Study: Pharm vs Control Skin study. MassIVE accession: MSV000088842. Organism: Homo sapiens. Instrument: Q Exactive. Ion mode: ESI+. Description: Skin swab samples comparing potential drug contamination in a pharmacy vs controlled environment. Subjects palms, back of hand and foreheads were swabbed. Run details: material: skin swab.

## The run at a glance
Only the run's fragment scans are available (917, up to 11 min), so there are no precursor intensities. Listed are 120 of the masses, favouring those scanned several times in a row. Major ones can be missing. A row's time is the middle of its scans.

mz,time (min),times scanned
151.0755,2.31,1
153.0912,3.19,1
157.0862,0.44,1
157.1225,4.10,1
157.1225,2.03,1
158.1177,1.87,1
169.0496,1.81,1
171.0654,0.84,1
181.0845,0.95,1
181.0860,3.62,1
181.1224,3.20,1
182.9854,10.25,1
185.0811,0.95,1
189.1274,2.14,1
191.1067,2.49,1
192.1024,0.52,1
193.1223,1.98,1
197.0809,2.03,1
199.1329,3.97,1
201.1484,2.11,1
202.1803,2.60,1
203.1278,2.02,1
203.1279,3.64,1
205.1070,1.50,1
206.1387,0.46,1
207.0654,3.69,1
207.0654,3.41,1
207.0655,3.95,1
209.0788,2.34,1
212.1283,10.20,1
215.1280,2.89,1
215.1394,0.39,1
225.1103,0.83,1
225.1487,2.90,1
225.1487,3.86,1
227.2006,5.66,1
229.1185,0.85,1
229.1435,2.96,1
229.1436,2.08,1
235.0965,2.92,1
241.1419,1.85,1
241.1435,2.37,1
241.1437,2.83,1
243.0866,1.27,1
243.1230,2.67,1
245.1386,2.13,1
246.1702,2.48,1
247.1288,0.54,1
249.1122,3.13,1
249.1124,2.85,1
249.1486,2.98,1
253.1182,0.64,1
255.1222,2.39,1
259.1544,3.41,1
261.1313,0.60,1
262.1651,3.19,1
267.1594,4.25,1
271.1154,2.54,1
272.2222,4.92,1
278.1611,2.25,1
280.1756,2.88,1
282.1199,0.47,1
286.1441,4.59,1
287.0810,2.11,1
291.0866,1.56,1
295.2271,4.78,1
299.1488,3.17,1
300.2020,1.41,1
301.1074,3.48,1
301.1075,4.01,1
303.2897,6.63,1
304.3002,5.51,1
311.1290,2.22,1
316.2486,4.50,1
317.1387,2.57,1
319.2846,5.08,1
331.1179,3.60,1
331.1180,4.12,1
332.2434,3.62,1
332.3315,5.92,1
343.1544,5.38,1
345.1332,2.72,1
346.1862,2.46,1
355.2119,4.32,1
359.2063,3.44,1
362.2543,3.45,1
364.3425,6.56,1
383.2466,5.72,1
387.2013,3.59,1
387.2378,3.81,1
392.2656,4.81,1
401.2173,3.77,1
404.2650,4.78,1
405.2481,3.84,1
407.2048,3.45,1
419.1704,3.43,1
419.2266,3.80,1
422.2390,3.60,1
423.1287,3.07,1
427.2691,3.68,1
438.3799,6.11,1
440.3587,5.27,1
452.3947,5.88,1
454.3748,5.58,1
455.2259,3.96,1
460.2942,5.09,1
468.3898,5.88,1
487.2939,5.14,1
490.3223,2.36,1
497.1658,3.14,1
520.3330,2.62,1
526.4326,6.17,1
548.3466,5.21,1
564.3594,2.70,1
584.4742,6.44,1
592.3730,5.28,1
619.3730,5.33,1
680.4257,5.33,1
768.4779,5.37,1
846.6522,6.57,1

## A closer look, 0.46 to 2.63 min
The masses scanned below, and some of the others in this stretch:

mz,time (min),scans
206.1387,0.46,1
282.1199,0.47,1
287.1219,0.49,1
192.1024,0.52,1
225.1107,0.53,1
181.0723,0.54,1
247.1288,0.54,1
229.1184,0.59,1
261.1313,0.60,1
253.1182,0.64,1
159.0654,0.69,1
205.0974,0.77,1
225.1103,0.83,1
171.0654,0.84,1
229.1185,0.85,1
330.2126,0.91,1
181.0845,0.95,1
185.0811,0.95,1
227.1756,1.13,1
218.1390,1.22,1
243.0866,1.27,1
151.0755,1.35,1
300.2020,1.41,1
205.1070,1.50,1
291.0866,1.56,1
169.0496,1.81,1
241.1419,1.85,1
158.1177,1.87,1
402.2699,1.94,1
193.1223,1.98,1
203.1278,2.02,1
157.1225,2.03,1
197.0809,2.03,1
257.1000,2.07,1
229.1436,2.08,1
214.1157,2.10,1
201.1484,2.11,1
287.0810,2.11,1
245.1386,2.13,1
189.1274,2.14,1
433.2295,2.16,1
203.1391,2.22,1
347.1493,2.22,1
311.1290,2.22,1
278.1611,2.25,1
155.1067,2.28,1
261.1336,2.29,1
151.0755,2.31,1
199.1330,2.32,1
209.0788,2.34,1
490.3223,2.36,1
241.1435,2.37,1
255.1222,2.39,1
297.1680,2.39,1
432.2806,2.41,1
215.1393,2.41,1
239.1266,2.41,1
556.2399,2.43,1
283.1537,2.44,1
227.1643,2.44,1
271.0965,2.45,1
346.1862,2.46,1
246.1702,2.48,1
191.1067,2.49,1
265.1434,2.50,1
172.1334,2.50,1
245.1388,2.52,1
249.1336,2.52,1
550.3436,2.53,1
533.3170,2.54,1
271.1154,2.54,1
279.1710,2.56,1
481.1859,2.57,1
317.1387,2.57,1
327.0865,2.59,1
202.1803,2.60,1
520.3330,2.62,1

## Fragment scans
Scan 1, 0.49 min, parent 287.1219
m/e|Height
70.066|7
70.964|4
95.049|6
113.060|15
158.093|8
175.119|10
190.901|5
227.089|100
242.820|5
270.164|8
Small ions: 158.093 C6H12N3O2+, 113.060 C6H9O2+, 95.049 C6H7O+, 70.066 C4H8N+. Formula candidates: C16H19N2OS+, score 0.15. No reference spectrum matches.

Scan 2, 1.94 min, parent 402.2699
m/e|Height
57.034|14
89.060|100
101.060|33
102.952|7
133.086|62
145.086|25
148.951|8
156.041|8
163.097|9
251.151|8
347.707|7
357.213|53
Likely formula C17H36O9 ([M+NH4]+, ion C17H40NO9+). Confidence 0.85.
Fragment ions:
  57.034 C3H5O+
  89.060 C4H9O2+
  101.060 C5H9O2+
  133.086 C6H13O3+
  145.086 C7H13O3+
  163.097 C7H15O4+
  357.213 C15H33O9+ loss of C2H7N

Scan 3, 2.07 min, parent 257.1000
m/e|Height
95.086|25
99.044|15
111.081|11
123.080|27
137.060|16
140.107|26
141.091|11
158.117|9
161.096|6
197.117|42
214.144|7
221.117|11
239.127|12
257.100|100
Likely formula C10H18O6 ([M+Na]+, ion C10H18NaO6+). Confidence 0.93. Likely class: Hydroxy acids and derivatives. Another ion of the same compound would help confirm this.
Fragment ions:
  95.086 C7H11+ loss of C3H7NaO6
  99.044 C5H7O2+ loss of C5H11NaO4
  111.081 C7H11O+ loss of C3H7NaO5
  123.080 C8H11O+
  137.060 C8H9O2+
  141.091 C8H13O2+ loss of C2H5NaO4
  257.100 C10H18NaO6+ (precursor)

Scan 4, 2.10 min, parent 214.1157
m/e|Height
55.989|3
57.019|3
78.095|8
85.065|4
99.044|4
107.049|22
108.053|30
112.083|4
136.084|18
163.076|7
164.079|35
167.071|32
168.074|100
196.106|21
The ion is C11H17O4+. What was isolated is the M+1 isotope of that ion.

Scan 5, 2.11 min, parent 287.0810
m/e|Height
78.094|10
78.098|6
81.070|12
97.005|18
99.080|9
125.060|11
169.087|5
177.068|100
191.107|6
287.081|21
Likely CCC1(COP(C)(=O)OC)COP(C)(=O)OC1 (C9H20O6P2, [M+H]+). Confidence 0.75.
Fragment ions:
  81.070 C6H9+
  97.005 CH6O3P+ loss of C8H15O3P
  99.080 C6H11O+ loss of C3H10O5P2
  125.060 C7H9O2+
  169.087 C9H13O3+
  177.068 C7H14O3P+ loss of C2H7O3P
  287.081 C9H21O6P2+ (precursor)
Chance of each structure for C9H20O6P2 [M+H]+:
  0.75 CCC1(COP(C)(=O)OC)COP(C)(=O)OC1
  0.25 none of these

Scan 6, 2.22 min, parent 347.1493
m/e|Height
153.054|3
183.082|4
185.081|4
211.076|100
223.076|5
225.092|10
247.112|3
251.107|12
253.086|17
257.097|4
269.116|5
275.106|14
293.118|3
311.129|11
Tentatively Oc1ccc2cc1-c1cc(ccc1O)CC(O)C(O)CC(O)C(O)C2 or a related isomer (C19H22O6, [M+H]+). Confidence 0.50.
Fragment ions:
  183.082 C13H11O+ loss of C6H12O5
  185.081 C9H13O4+ loss of C10H10O2
  211.076 C14H11O2+ loss of C5H12O4
  225.092 C15H13O2+ loss of C4H10O4
  251.107 C17H15O2+
  253.086 C16H13O3+
  311.129 C19H19O4+ loss of 2 H2O
Chance of each structure for C19H22O6 [M+H]+:
  0.35 Oc1ccc2cc1-c1cc(ccc1O)CC(O)C(O)CC(O)C(O)C2
  0.11 Oc1ccc2cc1-c1cc(ccc1O)CC(O)C(O)C(O)CC(O)C2
  0.54 none of these

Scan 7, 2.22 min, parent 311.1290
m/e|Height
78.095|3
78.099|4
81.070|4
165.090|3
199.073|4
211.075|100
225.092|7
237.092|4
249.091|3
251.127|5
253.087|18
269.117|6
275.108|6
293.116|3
Appears at about the same time as scan 6, and together they fit one molecule, C19H22O6, as [M+H]+ there and [M+H-2H2O]+ here. That would make the ion C19H19O4+.
Fragment ions:
  211.075 C14H11O2+ loss of C5H8O2
  225.092 C15H13O2+ loss of C4H6O2
  237.092 C16H13O2+ loss of C3H6O2
  253.087 C16H13O3+ loss of C3H6O
  275.108 C19H15O2+ loss of 2 H2O
Chance of each structure for C19H18O4 [M+H]+:
  0.11 O=C1CCc2ccc(O)c(c2)-c2cc(ccc2O)CCC(=O)C1 (in silico)
  0.06 O=C1C=CC(O)Cc2ccc(O)c(c2)-c2cc(ccc2O)CC1
  0.83 none of these

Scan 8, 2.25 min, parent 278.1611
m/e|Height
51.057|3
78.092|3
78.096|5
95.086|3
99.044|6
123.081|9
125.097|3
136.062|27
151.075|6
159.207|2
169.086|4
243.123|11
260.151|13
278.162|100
Mass differences fit H2O to 260.151. Small ions: 136.062 C5H6N5+, 99.044 C5H7O2+, 95.086 C7H11+. Formula: undetermined. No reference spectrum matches.

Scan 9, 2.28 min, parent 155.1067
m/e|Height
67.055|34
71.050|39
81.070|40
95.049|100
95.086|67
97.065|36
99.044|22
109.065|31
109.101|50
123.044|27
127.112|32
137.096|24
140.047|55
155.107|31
Likely formula C9H14O2 ([M+H]+, ion C9H15O2+). Confidence 0.82.
Fragment ions:
  67.055 C5H7+ loss of C4H8O2
  71.050 C4H7O+ loss of C5H8O
  81.070 C6H9+ loss of C3H6O2
  95.049 C6H7O+ loss of C3H8O
  95.086 C7H11+ loss of C2H4O2
  97.065 C6H9O+ loss of C3H6O
  99.044 C5H7O2+ loss of C4H8
  109.065 C7H9O+ loss of C2H6O
  109.101 C8H13+ loss of CH2O2
  127.112 C8H15O+ loss of CO
  137.096 C9H13O+ loss of H2O
  155.107 C9H15O2+ (precursor)

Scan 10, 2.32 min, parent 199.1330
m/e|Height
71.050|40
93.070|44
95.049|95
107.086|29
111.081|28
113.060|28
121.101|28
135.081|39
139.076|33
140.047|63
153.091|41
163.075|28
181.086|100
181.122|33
Likely formula C11H18O3 ([M+H]+, ion C11H19O3+). Confidence 0.84.
Fragment ions:
  71.050 C4H7O+ loss of C7H12O2
  93.070 C7H9+ loss of C4H10O3
  95.049 C6H7O+ loss of C5H12O2
  107.086 C8H11+ loss of C3H8O3
  111.081 C7H11O+ loss of C4H8O2
  113.060 C6H9O2+ loss of C5H10O
  121.101 C9H13+ loss of C2H6O3
  135.081 C9H11O+
  139.076 C8H11O2+ loss of C3H8O
  153.091 C9H13O2+ loss of C2H6O
  181.122 C11H17O2+ loss of H2O

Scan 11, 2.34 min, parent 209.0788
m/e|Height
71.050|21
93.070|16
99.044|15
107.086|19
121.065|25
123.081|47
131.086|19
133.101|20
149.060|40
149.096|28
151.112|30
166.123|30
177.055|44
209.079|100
Likely formula C9H14O4 ([M+Na]+, ion C9H14NaO4+). Another ion of the same compound would help confirm this. Confidence 0.73.
Fragment ions:
  71.050 C4H7O+ loss of C5H7NaO3
  93.070 C7H9+ loss of C2H5NaO4
  99.044 C5H7O2+ loss of C4H7NaO2
  107.086 C8H11+ loss of CH3NaO4
  121.065 C8H9O+
  123.081 C8H11O+ loss of CH3NaO3
  149.060 C9H9O2+
  209.079 C9H14NaO4+ (precursor)

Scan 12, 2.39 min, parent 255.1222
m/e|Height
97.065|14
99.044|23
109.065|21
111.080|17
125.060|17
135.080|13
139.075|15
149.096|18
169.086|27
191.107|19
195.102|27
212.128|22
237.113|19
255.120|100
Ion formula probably C11H20NaO5+. Confidence 0.74.
Fragment ions:
  97.065 C6H9O+ loss of C5H11NaO4
  99.044 C5H7O2+ loss of C6H13NaO3
  109.065 C7H9O+
  111.080 C7H11O+ loss of C4H9NaO4
  125.060 C7H9O2+
  135.080 C9H11O+
  139.075 C8H11O2+
  149.096 C10H13O+
  169.086 C9H13O3+
  195.102 C11H15O3+
  255.120 C11H20NaO5+ (precursor)

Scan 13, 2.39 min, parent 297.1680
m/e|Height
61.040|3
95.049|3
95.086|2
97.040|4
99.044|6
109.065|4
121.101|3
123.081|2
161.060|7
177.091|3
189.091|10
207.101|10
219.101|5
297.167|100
Ion formula probably C14H26NaO5+. This spectrum alone may not be enough to confirm it.

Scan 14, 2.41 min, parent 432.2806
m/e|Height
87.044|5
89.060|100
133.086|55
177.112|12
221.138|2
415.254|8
Likely Nonaethylene glycol, OCCOCCOCCOCCOCCOCCOCCOCCOCCO (C18H38O10, [M+NH4]+). Confidence 0.88. Likely class: Organooxygen compounds.
Fragment ions:
  87.044 C4H7O2+
  89.060 C4H9O2+
  133.086 C6H13O3+
  177.112 C8H17O4+
  415.254 C18H39O10+ loss of NH3
Chance of each structure for C18H38O10 [M+NH4]+:
  0.88 Nonaethylene glycol, OCCOCCOCCOCCOCCOCCOCCOCCOCCO
  0.12 none of these

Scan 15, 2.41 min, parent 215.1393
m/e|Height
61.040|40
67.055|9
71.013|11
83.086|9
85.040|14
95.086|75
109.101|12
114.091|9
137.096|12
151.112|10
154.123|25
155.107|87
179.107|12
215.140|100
Tentatively Dethiobiotin, CC1NC(=O)NC1CCCCCC(=O)O (C10H18N2O3, [M+H]+). Confidence 0.58.
Fragment ions:
  67.055 C5H7+ loss of C5H12N2O3
  71.013 C3H3O2+ loss of C7H16N2O
  83.086 C6H11+ loss of C4H8N2O3
  85.040 C3H5N2O+ loss of C7H14O2
  95.086 C7H11+ loss of C3H8N2O3
  109.101 C8H13+ loss of C2H6N2O3
  114.091 C6H12NO+ loss of C4H7NO2
  137.096 C9H13O+ loss of CH6N2O2
  154.123 C9H16NO+ loss of CH3NO2
  155.107 C9H15O2+ loss of CH4N2O
  215.140 C10H19N2O3+ (precursor)
Chance of each structure for C10H18N2O3 [M+H]+:
  0.58 Dethiobiotin, CC1NC(=O)NC1CCCCCC(=O)O
  0.42 none of these

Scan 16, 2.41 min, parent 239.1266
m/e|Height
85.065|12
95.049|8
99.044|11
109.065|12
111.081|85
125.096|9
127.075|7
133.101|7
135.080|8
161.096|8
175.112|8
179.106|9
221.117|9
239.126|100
Mass differences fit H2O to 221.117, C2H4O2 to 179.106. Small ions: 133.101 C10H13+, 127.075 C7H11O2+, 125.096 C8H13O+, 111.081 C7H11O+, 109.065 C7H9O+, 99.044 C5H7O2+, 95.049 C6H7O+, 85.065 C5H9O+. Formula: undetermined. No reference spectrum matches.

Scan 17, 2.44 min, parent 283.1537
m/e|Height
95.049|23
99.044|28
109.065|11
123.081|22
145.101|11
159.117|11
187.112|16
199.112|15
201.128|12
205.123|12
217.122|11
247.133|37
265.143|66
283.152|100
Mass differences fit H2O to 265.143, 2 H2O to 247.133. Formula candidates: C15H23O5+, score 0.92. Under C15H23O5+: assigned ions: 265.143 C15H21O4+, 247.133 C15H19O3+, 217.122 C14H17O2+, 205.123 C13H17O2+, 201.128 C14H17O+, 199.112 C14H15O+, 187.112 C13H15O+, 159.117 C12H15+, 145.101 C11H13+, 123.081 C8H11O+, 109.065 C7H9O+, 99.044 C5H7O2+, 95.049 C6H7O+. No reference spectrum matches.

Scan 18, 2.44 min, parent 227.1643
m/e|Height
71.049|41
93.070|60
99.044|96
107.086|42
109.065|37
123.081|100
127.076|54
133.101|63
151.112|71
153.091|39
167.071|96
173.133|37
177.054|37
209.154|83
Likely formula C13H22O3 ([M+H]+, ion C13H23O3+). Confidence 0.86.
Fragment ions:
  71.049 C4H7O+ loss of C9H16O2
  93.070 C7H9+ loss of C6H14O3
  99.044 C5H7O2+ loss of C8H16O
  107.086 C8H11+ loss of C5H12O3
  109.065 C7H9O+ loss of C6H14O2
  123.081 C8H11O+ loss of C5H12O2
  127.076 C7H11O2+ loss of C6H12O
  133.101 C10H13+
  151.112 C10H15O+ loss of C3H8O2
  153.091 C9H13O2+ loss of C4H10O
  173.133 C13H17+ loss of 3 H2O
  209.154 C13H21O2+ loss of H2O

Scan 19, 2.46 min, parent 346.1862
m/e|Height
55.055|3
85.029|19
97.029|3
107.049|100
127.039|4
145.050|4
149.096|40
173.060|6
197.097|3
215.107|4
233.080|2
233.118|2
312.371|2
[M+NH4]+ of C16H24O7; probably Rhododendrin, CC(CCc1ccc(O)cc1)OC1OC(CO)C(O)C(O)C1O or a near isomer. Confidence 0.70.
Fragment ions:
  85.029 C4H5O2+
  107.049 C7H7O+
  127.039 C6H7O3+
  145.050 C6H9O4+
  149.096 C10H13O+ loss of C6H15NO6
  173.060 C11H9O2+

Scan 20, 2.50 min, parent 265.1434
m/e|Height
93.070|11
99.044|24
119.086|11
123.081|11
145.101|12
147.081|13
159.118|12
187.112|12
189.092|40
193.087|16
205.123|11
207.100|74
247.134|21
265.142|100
The ion is C15H21O4+. Confidence 1.00.
Fragment ions:
  93.070 C7H9+ loss of C8H12O4
  99.044 C5H7O2+ loss of C10H14O2
  119.086 C9H11+ loss of C6H10O4
  123.081 C8H11O+ loss of C7H10O3
  145.101 C11H13+ loss of C4H8O4
  147.081 C10H11O+ loss of C5H10O3
  159.118 C12H15+ loss of C3H6O4
  187.112 C13H15O+ loss of C2H6O3
  189.092 C12H13O2+ loss of C3H8O2
  193.087 C11H13O3+ loss of C4H8O
  205.123 C13H17O2+ loss of C2H4O2
  247.134 C15H19O3+ loss of H2O
  265.142 C15H21O4+ (precursor)
Chance of each structure:
  0.06 CC(=O)CCC1=C(C)CC2OC(=O)C(C)C2CC1=O as [M+H]+
  0.06 4,4-bis(2-oxopropyl)nonane-2,5,8-trione, CC(=O)CCC(=O)C(CC(C)=O)(CC(C)=O)CC(C)=O as [M+H-H2O]+
  0.88 none of these

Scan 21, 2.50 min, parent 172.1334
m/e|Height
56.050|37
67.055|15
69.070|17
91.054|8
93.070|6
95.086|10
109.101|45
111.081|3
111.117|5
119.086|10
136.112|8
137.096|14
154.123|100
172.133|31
Likely formula C9H17NO2 ([M+H]+, ion C9H18NO2+). Confidence 0.76.
Fragment ions:
  56.050 C3H6N+ loss of C6H12O2
  67.055 C5H7+ loss of C4H11NO2
  69.070 C5H9+ loss of C4H9NO2
  91.054 C7H7+
  93.070 C7H9+
  95.086 C7H11+ loss of C2H7NO2
  109.101 C8H13+ loss of CH5NO2
  111.117 C8H15+ loss of CH3NO2
  119.086 C9H11+ loss of 2 H2O + NH3
  136.112 C9H14N+ loss of 2 H2O
  137.096 C9H13O+ loss of H2O + NH3
  154.123 C9H16NO+ loss of H2O
  172.133 C9H18NO2+ (precursor)

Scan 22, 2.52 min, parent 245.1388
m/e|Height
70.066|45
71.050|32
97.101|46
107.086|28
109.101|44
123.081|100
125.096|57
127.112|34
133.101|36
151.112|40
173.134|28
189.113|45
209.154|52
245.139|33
Small ions: 151.112 C10H15O+, 127.112 C8H15O+, 125.096 C8H13O+, 123.081 C8H11O+, 109.101 C8H13+, 107.086 C8H11+, 97.101 C7H13+, 71.050 C4H7O+, 70.066 C4H8N+. Formula: undetermined. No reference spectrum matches.

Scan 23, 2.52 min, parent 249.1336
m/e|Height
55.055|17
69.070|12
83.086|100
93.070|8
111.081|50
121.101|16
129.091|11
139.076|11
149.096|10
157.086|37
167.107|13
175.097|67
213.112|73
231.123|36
A weak lead: MG 8:1;O2, C11H20O6, [M+H]+. Confidence 0.57.
Fragment ions:
  55.055 C4H7+ loss of C7H14O6
  69.070 C5H9+ loss of C6H12O6
  83.086 C6H11+ loss of C5H10O6
  93.070 C7H9+
  111.081 C7H11O+ loss of C4H10O5
  121.101 C9H13+
  129.091 C7H13O2+ loss of C4H8O4
  139.076 C8H11O2+
  149.096 C10H13O+
  157.086 C8H13O3+ loss of C3H8O3
  167.107 C10H15O2+
  175.097 C8H15O4+ loss of C3H6O2
  213.112 C11H17O4+ loss of 2 H2O
  231.123 C11H19O5+ loss of H2O

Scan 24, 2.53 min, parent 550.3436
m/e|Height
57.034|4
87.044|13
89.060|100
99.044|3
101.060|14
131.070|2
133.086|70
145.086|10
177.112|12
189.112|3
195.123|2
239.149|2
Tentatively OCCOCCOCCOCC(COCCOCCO)(COCCOCCO)COCCOCCO or a related isomer (C23H48O13, [M+NH4]+). Confidence 0.52.
Fragment ions:
  57.034 C3H5O+
  87.044 C4H7O2+
  89.060 C4H9O2+
  101.060 C5H9O2+
  133.086 C6H13O3+
  145.086 C7H13O3+
  177.112 C8H17O4+

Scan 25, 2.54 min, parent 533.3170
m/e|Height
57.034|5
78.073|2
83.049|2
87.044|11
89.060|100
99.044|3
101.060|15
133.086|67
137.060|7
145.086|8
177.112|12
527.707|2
Elutes with scan 24, and the two masses fit one molecule, C23H48O13, as [M+NH4]+ there and [M+H]+ here. Tentatively OCCOCCOCCOCC(COCCOCCO)(COCCOCCO)COCCOCCO or a related isomer (C23H48O13, [M+H]+). Confidence 0.50.
Fragment ions:
  57.034 C3H5O+
  87.044 C4H7O2+
  89.060 C4H9O2+
  101.060 C5H9O2+
  133.086 C6H13O3+
  137.060 C8H9O2+
  145.086 C7H13O3+
  177.112 C8H17O4+

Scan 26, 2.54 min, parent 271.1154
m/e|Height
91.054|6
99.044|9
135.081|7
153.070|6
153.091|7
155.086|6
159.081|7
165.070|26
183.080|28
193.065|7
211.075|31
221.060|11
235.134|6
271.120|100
Comes out with scan 23, and together they fit one molecule, C11H20O6, as [M+H]+ there and [M+Na]+ here. Without that clue: Small ions: 155.086 C12H11+, 153.070 C12H9+, 135.081 C9H11O+, 99.044 C5H7O2+, 91.054 C7H7+. Formula: undetermined. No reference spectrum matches.

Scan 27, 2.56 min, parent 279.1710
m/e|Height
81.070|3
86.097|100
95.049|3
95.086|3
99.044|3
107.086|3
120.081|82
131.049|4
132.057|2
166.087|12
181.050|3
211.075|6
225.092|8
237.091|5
Tentatively H-Leu-Phe-OH, CC(C)CC(N)C(=O)NC(Cc1ccccc1)C(=O)O or a related isomer (C15H22N2O3, [M+H]+). Confidence 0.51.
Fragment ions:
  86.097 C5H12N+ loss of C10H11NO3
  120.081 C8H10N+ loss of C7H13NO3
  131.049 C9H7O+ loss of C6H16N2O2
  166.087 C9H12NO2+ loss of C6H11NO

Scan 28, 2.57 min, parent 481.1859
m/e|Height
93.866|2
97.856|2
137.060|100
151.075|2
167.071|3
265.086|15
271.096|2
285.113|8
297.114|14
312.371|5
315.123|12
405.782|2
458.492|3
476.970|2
Ion formula probably C27H29O8+. Confidence 0.86.
Fragment ions:
  137.060 C8H9O2+
  265.086 C17H13O3+
  285.113 C17H17O4+ loss of C10H12O4
  297.114 C18H17O4+ loss of C9H12O4
  315.123 C18H19O5+ loss of C9H10O3

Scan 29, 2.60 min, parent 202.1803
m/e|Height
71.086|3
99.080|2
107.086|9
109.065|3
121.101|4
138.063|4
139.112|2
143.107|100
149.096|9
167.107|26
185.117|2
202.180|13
Likely Hexanoylcholine, CCCCCC(=O)OCC[N+](C)(C)C (C11H24NO2, [M]+). Confidence 0.72. Likely class: Organonitrogen compounds.
Fragment ions:
  107.086 C8H11+
  143.107 C8H15O2+ loss of C3H9N
  202.180 C11H24NO2+ (precursor)
Chance of each structure for C11H24NO2 [M]+:
  0.72 Hexanoylcholine, CCCCCC(=O)OCC[N+](C)(C)C
  0.28 none of these

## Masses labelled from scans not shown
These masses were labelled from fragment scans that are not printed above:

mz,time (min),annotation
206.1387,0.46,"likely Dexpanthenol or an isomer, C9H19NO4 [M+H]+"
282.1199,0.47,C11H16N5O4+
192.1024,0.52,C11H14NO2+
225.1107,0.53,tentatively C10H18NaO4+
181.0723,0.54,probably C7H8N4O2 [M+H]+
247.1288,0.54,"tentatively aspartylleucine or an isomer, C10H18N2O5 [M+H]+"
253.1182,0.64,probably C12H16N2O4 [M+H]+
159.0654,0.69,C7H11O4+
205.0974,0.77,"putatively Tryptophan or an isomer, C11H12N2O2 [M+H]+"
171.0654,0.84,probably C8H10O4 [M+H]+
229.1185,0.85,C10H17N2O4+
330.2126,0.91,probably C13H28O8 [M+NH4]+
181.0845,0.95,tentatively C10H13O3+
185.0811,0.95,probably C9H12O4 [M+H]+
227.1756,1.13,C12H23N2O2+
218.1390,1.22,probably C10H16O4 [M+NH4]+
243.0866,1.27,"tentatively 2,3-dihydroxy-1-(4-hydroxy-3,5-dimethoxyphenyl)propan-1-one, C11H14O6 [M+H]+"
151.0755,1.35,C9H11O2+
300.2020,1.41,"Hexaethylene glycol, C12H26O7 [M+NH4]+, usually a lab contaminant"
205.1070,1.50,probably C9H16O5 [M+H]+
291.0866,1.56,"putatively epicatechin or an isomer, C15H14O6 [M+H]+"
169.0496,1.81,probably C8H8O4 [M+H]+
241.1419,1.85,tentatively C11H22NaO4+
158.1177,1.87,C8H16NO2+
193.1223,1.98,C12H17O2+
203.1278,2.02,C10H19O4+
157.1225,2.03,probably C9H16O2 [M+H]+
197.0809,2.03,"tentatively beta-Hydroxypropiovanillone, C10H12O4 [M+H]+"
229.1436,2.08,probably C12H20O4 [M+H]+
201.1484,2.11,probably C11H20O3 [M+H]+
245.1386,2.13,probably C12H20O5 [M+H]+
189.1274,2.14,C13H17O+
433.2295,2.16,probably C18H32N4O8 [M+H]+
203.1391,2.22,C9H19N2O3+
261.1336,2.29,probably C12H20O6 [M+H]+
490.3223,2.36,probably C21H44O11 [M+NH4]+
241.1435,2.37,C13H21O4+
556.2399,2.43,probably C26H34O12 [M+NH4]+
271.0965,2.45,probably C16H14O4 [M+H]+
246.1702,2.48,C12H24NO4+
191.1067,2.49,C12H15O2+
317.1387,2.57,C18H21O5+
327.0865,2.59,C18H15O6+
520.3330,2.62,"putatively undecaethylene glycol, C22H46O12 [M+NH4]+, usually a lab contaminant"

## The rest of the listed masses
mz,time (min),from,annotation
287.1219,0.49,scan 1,unknown
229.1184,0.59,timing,probably [M+H-H2O]+ of the molecule that gives 247.1288 (tentatively aspartylleucine or an isomer)
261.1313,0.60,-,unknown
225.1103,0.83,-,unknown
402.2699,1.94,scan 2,probably C17H36O9 [M+NH4]+
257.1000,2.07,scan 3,probably C10H18O6 [M+Na]+
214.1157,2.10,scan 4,perhaps an isotope peak of C11H17O4+
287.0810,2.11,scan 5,"likely CCC1(COP(C)(=O)OC)COP(C)(=O)OC1, C9H20O6P2 [M+H]+, usually a lab contaminant"
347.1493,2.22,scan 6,"tentatively Oc1ccc2cc1-c1cc(ccc1O)CC(O)C(O)CC(O)C(O)C2 or an isomer, C19H22O6 [M+H]+"
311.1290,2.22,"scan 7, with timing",probably [M+H-2H2O]+ of the molecule that gives 347.1493 (tentatively Oc1ccc2cc1-c1cc(ccc1O)CC(O)C(O)CC(O)C(O)C2 or an isomer)
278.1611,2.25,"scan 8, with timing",probably [M+NH4]+ of the molecule that gives 261.1336 (C12H20O6)
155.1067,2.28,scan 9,probably C9H14O2 [M+H]+
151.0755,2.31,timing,probably [M+H-2H2O]+ of the molecule that gives 209.0788 (C9H14O4)
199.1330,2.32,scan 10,probably C11H18O3 [M+H]+
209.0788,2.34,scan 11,probably C9H14O4 [M+Na]+
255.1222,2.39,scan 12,tentatively C11H20NaO5+
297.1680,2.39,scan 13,tentatively C14H26NaO5+
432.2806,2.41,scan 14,"likely Nonaethylene glycol, C18H38O10 [M+NH4]+, usually a lab contaminant"
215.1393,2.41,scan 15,"tentatively Dethiobiotin, C10H18N2O3 [M+H]+"
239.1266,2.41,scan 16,unknown
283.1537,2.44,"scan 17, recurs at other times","unknown (perhaps background, or a peak's tail)"
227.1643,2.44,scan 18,probably C13H22O3 [M+H]+
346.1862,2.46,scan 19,"likely Rhododendrin or an isomer, C16H24O7 [M+NH4]+"
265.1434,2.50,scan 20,C15H21O4+
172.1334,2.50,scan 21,probably C9H17NO2 [M+H]+
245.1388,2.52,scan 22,unknown
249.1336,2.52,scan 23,"tentatively MG 8:1;O2, C11H20O6 [M+H]+"
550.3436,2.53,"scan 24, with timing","probably [M+NH4]+ of the molecule that gives 533.3170 (tentatively OCCOCCOCCOCC(COCCOCCO)(COCCOCCO)COCCOCCO or an isomer), usually a lab contaminant"
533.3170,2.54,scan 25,"tentatively OCCOCCOCCOCC(COCCOCCO)(COCCOCCO)COCCOCCO or an isomer, C23H48O13 [M+H]+, usually a lab contaminant"
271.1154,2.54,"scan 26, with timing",probably [M+Na]+ of the molecule that gives 249.1336 (tentatively MG 8:1;O2)
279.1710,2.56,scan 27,"tentatively H-Leu-Phe-OH or an isomer, C15H22N2O3 [M+H]+"
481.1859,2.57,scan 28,tentatively C27H29O8+
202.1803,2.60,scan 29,"likely Hexanoylcholine, C11H24NO2 [M]+"

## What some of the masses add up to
- At 0.54 min, 2 masses probably come from one molecule, tentatively aspartylleucine or an isomer (C10H18N2O5): 247.1288 [M+H]+ and 229.1184 [M+H-H2O]+.
- At 2.22 min, 2 masses probably come from one molecule, tentatively Oc1ccc2cc1-c1cc(ccc1O)CC(O)C(O)CC(O)C(O)C2 or an isomer (C19H22O6): 347.1493 [M+H]+ and 311.1290 [M+H-2H2O]+.
- At 2.29 min, 2 masses probably come from one molecule, C12H20O6: 261.1336 [M+H]+ and 278.1611 [M+NH4]+.
- At 2.34 min, 2 masses probably come from one molecule, C9H14O4: 209.0788 [M+Na]+ and 151.0755 [M+H-2H2O]+.
- At 2.52 min, 2 masses probably come from one molecule, tentatively MG 8:1;O2 (C11H20O6): 249.1336 [M+H]+ and 271.1154 [M+Na]+.
- At 2.54 min, 2 masses probably come from one molecule, tentatively OCCOCCOCCOCC(COCCOCCO)(COCCOCCO)COCCOCCO or an isomer (C23H48O13), usually a lab contaminant: 533.3170 [M+H]+ and 550.3436 [M+NH4]+.